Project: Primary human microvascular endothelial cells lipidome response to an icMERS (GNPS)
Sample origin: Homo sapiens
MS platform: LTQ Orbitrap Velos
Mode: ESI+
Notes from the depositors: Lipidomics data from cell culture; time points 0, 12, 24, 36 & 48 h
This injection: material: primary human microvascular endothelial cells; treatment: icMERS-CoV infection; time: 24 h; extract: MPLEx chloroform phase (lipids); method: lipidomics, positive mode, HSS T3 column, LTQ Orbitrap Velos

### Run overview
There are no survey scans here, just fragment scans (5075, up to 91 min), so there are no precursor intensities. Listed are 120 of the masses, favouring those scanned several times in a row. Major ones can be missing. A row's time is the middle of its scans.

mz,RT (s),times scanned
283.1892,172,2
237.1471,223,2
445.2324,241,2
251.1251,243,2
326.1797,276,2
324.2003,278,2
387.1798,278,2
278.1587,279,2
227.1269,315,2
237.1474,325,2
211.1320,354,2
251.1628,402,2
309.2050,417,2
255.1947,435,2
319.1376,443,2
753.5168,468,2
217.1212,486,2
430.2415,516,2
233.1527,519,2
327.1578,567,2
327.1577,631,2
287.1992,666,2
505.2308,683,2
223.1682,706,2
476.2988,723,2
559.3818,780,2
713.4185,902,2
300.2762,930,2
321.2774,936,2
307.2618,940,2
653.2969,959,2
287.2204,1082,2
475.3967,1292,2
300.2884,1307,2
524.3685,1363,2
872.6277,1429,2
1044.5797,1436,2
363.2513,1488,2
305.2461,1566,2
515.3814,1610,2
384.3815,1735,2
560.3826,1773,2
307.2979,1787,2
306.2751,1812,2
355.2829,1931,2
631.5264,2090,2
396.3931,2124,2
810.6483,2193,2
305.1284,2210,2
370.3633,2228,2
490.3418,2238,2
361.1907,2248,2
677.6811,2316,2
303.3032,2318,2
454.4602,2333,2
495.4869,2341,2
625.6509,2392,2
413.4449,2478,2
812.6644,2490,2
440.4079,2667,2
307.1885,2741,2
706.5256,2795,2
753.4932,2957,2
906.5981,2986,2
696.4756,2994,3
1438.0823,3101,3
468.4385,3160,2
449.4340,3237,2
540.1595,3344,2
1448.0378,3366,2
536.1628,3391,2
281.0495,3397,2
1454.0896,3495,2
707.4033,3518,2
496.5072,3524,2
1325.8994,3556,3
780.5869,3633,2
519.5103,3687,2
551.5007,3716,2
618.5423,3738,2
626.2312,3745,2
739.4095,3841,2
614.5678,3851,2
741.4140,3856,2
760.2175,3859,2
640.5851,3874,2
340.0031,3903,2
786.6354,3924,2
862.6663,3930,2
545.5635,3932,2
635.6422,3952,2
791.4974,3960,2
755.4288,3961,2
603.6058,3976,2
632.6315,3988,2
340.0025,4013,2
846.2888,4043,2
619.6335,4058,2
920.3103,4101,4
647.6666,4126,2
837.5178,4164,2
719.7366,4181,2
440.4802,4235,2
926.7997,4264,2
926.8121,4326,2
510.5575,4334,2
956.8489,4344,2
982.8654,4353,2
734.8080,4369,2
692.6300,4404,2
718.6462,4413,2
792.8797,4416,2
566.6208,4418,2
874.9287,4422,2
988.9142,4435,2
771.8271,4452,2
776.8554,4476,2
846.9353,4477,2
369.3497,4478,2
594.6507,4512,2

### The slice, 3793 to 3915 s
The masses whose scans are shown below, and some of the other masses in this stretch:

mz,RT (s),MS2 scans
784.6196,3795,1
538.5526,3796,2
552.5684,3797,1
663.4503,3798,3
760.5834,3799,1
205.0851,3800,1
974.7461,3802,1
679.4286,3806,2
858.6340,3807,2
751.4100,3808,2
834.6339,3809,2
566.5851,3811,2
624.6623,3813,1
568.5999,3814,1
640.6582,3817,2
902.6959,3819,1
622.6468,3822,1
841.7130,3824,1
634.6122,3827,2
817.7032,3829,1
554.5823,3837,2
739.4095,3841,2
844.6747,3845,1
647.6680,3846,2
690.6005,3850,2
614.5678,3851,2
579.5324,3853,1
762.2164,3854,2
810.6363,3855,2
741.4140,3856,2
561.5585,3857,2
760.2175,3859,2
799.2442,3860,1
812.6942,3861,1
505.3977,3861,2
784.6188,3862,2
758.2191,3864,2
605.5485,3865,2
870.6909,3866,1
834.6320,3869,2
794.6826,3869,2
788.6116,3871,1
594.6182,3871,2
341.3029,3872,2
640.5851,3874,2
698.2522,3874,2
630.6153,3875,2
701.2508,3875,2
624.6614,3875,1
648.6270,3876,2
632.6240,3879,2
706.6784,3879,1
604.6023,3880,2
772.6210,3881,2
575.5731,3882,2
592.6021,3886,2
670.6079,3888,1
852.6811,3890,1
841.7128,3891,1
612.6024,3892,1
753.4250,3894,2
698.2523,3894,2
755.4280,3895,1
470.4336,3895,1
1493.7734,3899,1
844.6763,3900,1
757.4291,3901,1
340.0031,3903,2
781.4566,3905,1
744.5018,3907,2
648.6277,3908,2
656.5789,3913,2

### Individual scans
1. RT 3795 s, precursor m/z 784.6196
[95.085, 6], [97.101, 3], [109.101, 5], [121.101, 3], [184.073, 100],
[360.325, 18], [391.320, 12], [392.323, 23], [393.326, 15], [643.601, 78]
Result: The ion is C45H87NO7P+. Confidence 0.99.
Peaks:
  m/z 643.601 C43H79O3+ loss of C2H8NO4P
  m/z 391.320 C25H43O3+
  m/z 360.325 C24H42NO+
  m/z 184.073 C5H15NO4P+
  m/z 109.101 C8H13+
  m/z 95.085 C7H11+

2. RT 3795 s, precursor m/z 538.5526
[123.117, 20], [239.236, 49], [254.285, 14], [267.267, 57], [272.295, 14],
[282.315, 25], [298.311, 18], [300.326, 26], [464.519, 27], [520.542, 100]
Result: Ion C35H72NO2+, likely [M+H]+ of C35H71NO2; structure open. Confidence 0.85.
Chance of each structure for C35H71NO2 [M+H]+:
  14% 2-(heptadecylamino)octadec-4-ene-1,3-diol, CCCCCCCCCCCCCC=CC(O)C(CO)NCCCCCCCCCCCCCCCCC
  86% none of these
Peaks:
  m/z 520.542 C35H70NO+ loss of H2O
  m/z 464.519 C32H66N+ loss of C3H6O2
  m/z 300.326 C19H42NO+
  m/z 282.315 C19H40N+
  m/z 272.295 C17H38NO+
  m/z 267.267 C18H35O+
  m/z 239.236 C16H31O+
  m/z 123.117 C9H15+

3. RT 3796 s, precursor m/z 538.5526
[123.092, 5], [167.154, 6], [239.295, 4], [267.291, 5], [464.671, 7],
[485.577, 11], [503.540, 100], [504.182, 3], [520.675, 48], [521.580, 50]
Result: Best ion formula, uncertain: C35H72NO2+. This scan alone may not settle the call.

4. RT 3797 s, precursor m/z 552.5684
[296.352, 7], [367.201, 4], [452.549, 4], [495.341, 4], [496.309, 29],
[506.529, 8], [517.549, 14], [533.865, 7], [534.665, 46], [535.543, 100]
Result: Best ion formula, uncertain: C36H74NO2+. Confidence 0.83. Class: Fatty Acyls.
Peaks:
  m/z 535.543 C36H71O2+ loss of NH3
  m/z 506.529 C34H68NO+ loss of C2H6O

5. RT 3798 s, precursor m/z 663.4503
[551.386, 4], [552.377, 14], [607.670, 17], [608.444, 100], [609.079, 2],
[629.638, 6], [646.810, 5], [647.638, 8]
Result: The ion is C42H64O4P+. This scan alone may not settle the call. Much of the strong signal is not assigned to this ion.

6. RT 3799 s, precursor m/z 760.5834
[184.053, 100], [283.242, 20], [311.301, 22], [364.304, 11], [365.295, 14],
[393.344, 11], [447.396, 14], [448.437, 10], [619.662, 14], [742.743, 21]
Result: Best ion formula, uncertain: C42H83NO8P+. This scan alone may not settle the call.

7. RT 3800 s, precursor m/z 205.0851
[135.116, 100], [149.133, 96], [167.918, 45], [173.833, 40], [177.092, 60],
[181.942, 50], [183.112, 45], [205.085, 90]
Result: Best ion formula, uncertain: C12H13O3+. This scan alone may not settle the call.

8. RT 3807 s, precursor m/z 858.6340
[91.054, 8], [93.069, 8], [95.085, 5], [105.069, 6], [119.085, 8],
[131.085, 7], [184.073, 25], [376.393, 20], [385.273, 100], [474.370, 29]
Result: The ion is C51H89NO7P+. Confidence 0.98.
Peaks:
  m/z 385.273 C25H37O3+
  m/z 376.393 C26H50N+
  m/z 184.073 C5H15NO4P+
  m/z 131.085 C10H11+
  m/z 119.085 C9H11+
  m/z 105.069 C8H9+
  m/z 95.085 C7H11+
  m/z 93.069 C7H9+
  m/z 91.054 C7H7+

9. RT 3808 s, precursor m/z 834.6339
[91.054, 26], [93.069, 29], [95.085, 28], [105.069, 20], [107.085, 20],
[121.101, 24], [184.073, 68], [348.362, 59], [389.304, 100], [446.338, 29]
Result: The ion is C49H89NO7P+. Confidence 0.98.
Peaks:
  m/z 389.304 C25H41O3+
  m/z 348.362 C24H46N+
  m/z 184.073 C5H15NO4P+
  m/z 121.101 C9H13+
  m/z 107.085 C8H11+
  m/z 105.069 C8H9+
  m/z 95.085 C7H11+
  m/z 93.069 C7H9+
  m/z 91.054 C7H7+

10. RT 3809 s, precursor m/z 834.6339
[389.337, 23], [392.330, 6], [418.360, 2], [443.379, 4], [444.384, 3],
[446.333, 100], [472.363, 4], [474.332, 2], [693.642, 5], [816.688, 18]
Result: The ion is C49H89NO7P+. This scan alone may not settle the call.

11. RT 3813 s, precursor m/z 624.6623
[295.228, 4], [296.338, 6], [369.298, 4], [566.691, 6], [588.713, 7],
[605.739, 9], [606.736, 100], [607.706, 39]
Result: Reads as inorganic or metal-containing ion. Confidence 0.80.

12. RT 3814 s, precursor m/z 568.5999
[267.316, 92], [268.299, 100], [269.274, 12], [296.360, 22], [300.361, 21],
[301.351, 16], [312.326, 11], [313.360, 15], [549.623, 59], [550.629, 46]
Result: Best ion formula, uncertain: C37H78NO2+.

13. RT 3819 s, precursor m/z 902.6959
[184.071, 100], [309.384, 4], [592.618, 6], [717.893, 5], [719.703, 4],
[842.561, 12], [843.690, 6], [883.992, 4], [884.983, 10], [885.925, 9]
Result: Best ion formula, uncertain: C54H97NO7P+.

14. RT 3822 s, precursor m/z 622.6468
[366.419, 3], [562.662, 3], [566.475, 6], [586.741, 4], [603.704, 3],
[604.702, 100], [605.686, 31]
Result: Best ion formula, uncertain: C41H84NO2+.

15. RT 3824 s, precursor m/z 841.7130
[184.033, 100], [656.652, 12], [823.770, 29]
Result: Best ion formula, uncertain: C49H98N2O6P+. This scan alone may not settle the call. Much of the strong signal is not assigned to this ion.

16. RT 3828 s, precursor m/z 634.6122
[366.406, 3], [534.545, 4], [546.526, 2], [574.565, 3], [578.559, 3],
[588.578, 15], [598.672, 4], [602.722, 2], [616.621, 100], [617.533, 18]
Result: Reads as inorganic or metal-containing ion. Confidence 0.65.

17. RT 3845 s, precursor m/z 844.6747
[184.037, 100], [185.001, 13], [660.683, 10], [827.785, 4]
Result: Best ion formula, uncertain: C48H95NO8P+.

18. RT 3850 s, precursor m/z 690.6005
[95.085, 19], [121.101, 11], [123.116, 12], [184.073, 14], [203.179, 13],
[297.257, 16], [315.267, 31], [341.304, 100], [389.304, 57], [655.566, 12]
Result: Fragments are those of a diacylglycerol. Mass fits DG 18:0_22:4, C43H76O5, as [M+NH4]+.
Peaks:
  m/z 655.566 C43H75O4+ loss of H2O + NH3
  m/z 389.304 C25H41O3+
  m/z 341.304 C21H41O3+
  m/z 315.267 C22H35O+
  m/z 297.257 C22H33+
  m/z 203.179 C15H23+
  m/z 123.116 C9H15+
  m/z 121.101 C9H13+
  m/z 95.085 C7H11+

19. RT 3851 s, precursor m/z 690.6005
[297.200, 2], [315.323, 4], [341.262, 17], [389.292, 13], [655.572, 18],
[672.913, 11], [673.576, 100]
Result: Ion C43H80NO5+, likely [M+NH4]+ of C43H76O5; structure open. Confidence 0.89.
Peaks:
  m/z 673.576 C43H77O5+ loss of NH3
  m/z 389.292 C24H39NO3+•

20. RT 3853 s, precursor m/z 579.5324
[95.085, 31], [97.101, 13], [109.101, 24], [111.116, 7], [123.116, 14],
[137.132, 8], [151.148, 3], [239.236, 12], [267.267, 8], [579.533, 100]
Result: The ion is C37H71O4+. Confidence 1.00.
Peaks:
  m/z 579.533 C37H71O4+ precursor
  m/z 267.267 C18H35O+
  m/z 239.236 C16H31O+
  m/z 151.148 C11H19+
  m/z 137.132 C10H17+
  m/z 123.116 C9H15+
  m/z 111.116 C8H15+
  m/z 109.101 C8H13+
  m/z 97.101 C7H13+
  m/z 95.085 C7H11+

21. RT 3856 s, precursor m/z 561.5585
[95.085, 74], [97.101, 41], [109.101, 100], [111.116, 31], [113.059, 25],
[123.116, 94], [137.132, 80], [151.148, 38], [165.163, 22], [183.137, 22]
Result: Best ion formula, uncertain: C38H73O2+. Confidence 0.78.
Peaks:
  m/z 183.137 C11H19O2+
  m/z 165.163 C12H21+
  m/z 151.148 C11H19+
  m/z 137.132 C10H17+
  m/z 123.116 C9H15+
  m/z 113.059 C6H9O2+
  m/z 111.116 C8H15+
  m/z 109.101 C8H13+
  m/z 97.101 C7H13+
  m/z 95.085 C7H11+

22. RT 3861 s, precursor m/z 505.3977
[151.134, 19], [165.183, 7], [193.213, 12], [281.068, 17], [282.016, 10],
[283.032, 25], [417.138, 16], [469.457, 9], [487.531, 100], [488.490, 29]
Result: Reads as siloxane background ion. This scan alone may not settle the call. Confidence 0.93.

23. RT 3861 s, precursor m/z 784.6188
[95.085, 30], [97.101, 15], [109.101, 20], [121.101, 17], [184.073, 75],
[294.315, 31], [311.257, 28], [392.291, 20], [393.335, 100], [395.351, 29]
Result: The ion is C45H87NO7P+. Confidence 0.97.
Peaks:
  m/z 395.351 C25H47O3+
  m/z 393.335 C25H45O3+
  m/z 392.291 C20H43NO4P+
  m/z 311.257 C19H35O3+
  m/z 294.315 C20H40N+
  m/z 184.073 C5H15NO4P+
  m/z 121.101 C9H13+
  m/z 109.101 C8H13+
  m/z 97.101 C7H13+
  m/z 95.085 C7H11+

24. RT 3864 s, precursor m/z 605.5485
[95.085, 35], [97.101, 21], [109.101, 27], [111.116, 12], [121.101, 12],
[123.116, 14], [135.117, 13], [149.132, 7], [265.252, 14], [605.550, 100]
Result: The ion is C39H73O4+. Confidence 1.00.
Peaks:
  m/z 605.550 C39H73O4+ precursor
  m/z 265.252 C18H33O+
  m/z 149.132 C11H17+
  m/z 135.117 C10H15+
  m/z 123.116 C9H15+
  m/z 121.101 C9H13+
  m/z 111.116 C8H15+
  m/z 109.101 C8H13+
  m/z 97.101 C7H13+
  m/z 95.085 C7H11+

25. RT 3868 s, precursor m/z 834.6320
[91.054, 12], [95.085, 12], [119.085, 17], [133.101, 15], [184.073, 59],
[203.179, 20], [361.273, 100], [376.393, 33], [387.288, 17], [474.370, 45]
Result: The ion is C49H89NO7P+. Confidence 0.93.
Peaks:
  m/z 474.370 C26H53NO4P+
  m/z 387.288 C25H39O3+
  m/z 376.393 C26H50N+
  m/z 361.273 C23H37O3+
  m/z 203.179 C15H23+
  m/z 184.073 C5H15NO4P+
  m/z 133.101 C10H13+
  m/z 119.085 C9H11+
  m/z 95.085 C7H11+
  m/z 91.054 C7H7+

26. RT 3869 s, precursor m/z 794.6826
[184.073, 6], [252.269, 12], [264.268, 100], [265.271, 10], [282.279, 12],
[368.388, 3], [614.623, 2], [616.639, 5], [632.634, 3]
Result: Ion C48H92NO7+, likely [M+H-H2O]+ of C48H93NO8; structure open. Confidence 0.99. Class: Sphingolipids.
Peaks:
  m/z 616.639 C42H82NO+ loss of C6H10O6
  m/z 282.279 C18H36NO+
  m/z 264.268 C18H34N+
  m/z 252.269 C17H34N+

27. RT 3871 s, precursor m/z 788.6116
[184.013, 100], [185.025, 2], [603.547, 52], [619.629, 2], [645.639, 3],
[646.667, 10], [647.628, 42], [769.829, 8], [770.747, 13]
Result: Best ion formula, uncertain: C44H87NO8P+. This scan alone may not settle the call. Confidence 0.73.

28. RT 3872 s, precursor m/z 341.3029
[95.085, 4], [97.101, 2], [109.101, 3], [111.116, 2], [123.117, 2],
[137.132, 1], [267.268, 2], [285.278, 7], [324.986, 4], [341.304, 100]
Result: Probably MG 18:0, C21H42O4, as [M+H-H2O]+. Confidence 0.83.
Peaks:
  m/z 341.304 C21H41O3+ precursor
  m/z 285.278 C18H37O2+ loss of C3H4O
  m/z 267.268 C18H35O+ loss of C3H6O2
  m/z 137.132 C10H17+
  m/z 123.117 C9H15+
  m/z 111.116 C8H15+
  m/z 109.101 C8H13+
  m/z 97.101 C7H13+
  m/z 95.085 C7H11+

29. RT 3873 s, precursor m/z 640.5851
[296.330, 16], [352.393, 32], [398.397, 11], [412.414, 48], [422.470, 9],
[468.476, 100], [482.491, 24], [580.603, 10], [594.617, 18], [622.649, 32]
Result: The ion is C39H78NO5+. Confidence 0.99.
Peaks:
  m/z 482.491 C31H64NO2+ loss of C8H14O3
  m/z 468.476 C30H62NO2+ loss of C9H16O3
  m/z 422.470 C29H60N+
  m/z 412.414 C26H54NO2+
  m/z 398.397 C25H52NO2+
  m/z 352.393 C24H50N+
  m/z 296.330 C20H42N+

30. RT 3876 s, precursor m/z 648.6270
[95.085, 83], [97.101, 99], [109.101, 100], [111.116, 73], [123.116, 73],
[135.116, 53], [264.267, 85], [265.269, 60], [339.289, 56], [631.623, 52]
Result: Level 3: Cer 18:1;O2/24:1 | C42H81NO3 | [M+H]+.
Peaks:
  m/z 339.289 C21H39O3+
  m/z 264.267 C18H34N+
  m/z 135.116 C10H15+
  m/z 123.116 C9H15+
  m/z 111.116 C8H15+
  m/z 109.101 C8H13+
  m/z 97.101 C7H13+
  m/z 95.085 C7H11+

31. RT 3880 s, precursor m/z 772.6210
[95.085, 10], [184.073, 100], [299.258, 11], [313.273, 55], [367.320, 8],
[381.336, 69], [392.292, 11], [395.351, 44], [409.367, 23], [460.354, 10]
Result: ether phosphatidylcholine; PC O-36:2; C44H86NO7P; [M+H]+. Only the total of carbons and double bonds is known.
Peaks:
  m/z 460.354 C25H51NO4P+
  m/z 409.367 C26H49O3+
  m/z 395.351 C25H47O3+
  m/z 392.292 C20H43NO4P+
  m/z 381.336 C24H45O3+
  m/z 367.320 C23H43O3+
  m/z 313.273 C19H37O3+
  m/z 299.258 C18H35O3+
  m/z 184.073 C5H15NO4P+
  m/z 95.085 C7H11+

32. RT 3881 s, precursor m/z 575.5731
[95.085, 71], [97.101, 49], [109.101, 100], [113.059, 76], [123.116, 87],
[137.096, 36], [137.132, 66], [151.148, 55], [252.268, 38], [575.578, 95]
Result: Best ion formula, uncertain: C39H75O2+. Confidence 0.56.
Peaks:
  m/z 575.578 C39H75O2+ precursor
  m/z 151.148 C11H19+
  m/z 137.132 C10H17+
  m/z 137.096 C9H13O+
  m/z 123.116 C9H15+
  m/z 113.059 C6H9O2+
  m/z 109.101 C8H13+
  m/z 97.101 C7H13+
  m/z 95.085 C7H11+

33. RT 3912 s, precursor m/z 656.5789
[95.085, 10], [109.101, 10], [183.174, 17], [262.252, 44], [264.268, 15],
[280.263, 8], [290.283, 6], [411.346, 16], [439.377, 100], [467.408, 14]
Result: The ion is C39H78NO6+. Confidence 1.00.
Peaks:
  m/z 467.408 C29H55O4+ loss of C10H23NO2
  m/z 439.377 C27H51O4+
  m/z 411.346 C25H47O4+
  m/z 290.283 C20H36N+
  m/z 280.263 C18H34NO+
  m/z 264.268 C18H34N+
  m/z 262.252 C18H32N+
  m/z 183.174 C12H23O+
  m/z 109.101 C8H13+
  m/z 95.085 C7H11+

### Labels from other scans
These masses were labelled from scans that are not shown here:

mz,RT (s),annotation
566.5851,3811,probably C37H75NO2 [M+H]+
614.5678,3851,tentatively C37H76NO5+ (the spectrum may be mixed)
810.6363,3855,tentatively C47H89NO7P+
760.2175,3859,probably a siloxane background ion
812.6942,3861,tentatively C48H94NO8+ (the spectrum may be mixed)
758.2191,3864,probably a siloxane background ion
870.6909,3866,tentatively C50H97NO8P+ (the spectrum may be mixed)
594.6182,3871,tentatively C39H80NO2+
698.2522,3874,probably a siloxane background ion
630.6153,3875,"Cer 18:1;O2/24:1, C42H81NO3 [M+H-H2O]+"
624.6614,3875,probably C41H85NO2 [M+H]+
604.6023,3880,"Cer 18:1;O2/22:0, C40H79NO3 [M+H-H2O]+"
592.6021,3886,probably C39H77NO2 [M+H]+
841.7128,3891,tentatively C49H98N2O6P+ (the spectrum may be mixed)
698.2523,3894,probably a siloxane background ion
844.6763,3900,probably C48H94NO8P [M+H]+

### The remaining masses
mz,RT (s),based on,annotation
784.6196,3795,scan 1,C45H87NO7P+
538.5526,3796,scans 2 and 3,probably C35H71NO2 [M+H]+
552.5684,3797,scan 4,tentatively C36H74NO2+
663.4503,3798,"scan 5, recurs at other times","probably C42H64O4P+ (the spectrum may be mixed) (perhaps background, or a peak's tail)"
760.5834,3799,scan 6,tentatively C42H83NO8P+
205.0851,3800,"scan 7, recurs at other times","tentatively C12H13O3+ (perhaps background, or a peak's tail)"
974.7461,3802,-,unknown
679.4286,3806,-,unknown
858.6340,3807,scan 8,C51H89NO7P+
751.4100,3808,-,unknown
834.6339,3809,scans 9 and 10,C49H89NO7P+
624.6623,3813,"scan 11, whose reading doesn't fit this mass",unknown
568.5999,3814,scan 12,tentatively C37H78NO2+
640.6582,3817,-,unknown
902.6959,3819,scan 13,tentatively C54H97NO7P+
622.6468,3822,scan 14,tentatively C41H84NO2+
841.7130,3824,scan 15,tentatively C49H98N2O6P+ (the spectrum may be mixed)
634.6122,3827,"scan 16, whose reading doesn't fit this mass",unknown
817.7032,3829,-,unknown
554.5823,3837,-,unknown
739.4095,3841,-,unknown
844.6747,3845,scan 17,tentatively C48H95NO8P+
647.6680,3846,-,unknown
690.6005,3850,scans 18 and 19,"DG 18:0_22:4, C43H76O5 [M+NH4]+"
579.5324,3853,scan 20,C37H71O4+
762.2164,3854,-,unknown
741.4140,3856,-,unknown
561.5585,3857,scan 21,tentatively C38H73O2+
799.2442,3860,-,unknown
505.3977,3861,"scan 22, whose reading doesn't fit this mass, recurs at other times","unknown (perhaps background, or a peak's tail)"
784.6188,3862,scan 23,C45H87NO7P+
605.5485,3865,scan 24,C39H73O4+
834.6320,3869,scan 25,C49H89NO7P+
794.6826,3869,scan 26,probably C48H93NO8 [M+H-H2O]+
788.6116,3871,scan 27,tentatively C44H87NO8P+
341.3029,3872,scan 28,"likely MG 18:0, C21H42O4 [M+H-H2O]+"
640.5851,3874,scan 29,C39H78NO5+
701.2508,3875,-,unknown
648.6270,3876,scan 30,"Cer 18:1;O2/24:1, C42H81NO3 [M+H]+"
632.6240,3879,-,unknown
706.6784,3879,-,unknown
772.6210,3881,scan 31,"PC O-36:2, C44H86NO7P [M+H]+"
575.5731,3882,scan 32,tentatively C39H75O2+
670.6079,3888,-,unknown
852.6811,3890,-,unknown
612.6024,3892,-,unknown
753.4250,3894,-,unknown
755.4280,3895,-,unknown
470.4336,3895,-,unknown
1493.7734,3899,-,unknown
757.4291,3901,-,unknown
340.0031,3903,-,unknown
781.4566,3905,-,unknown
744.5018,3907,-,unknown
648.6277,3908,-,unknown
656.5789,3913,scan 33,C39H78NO6+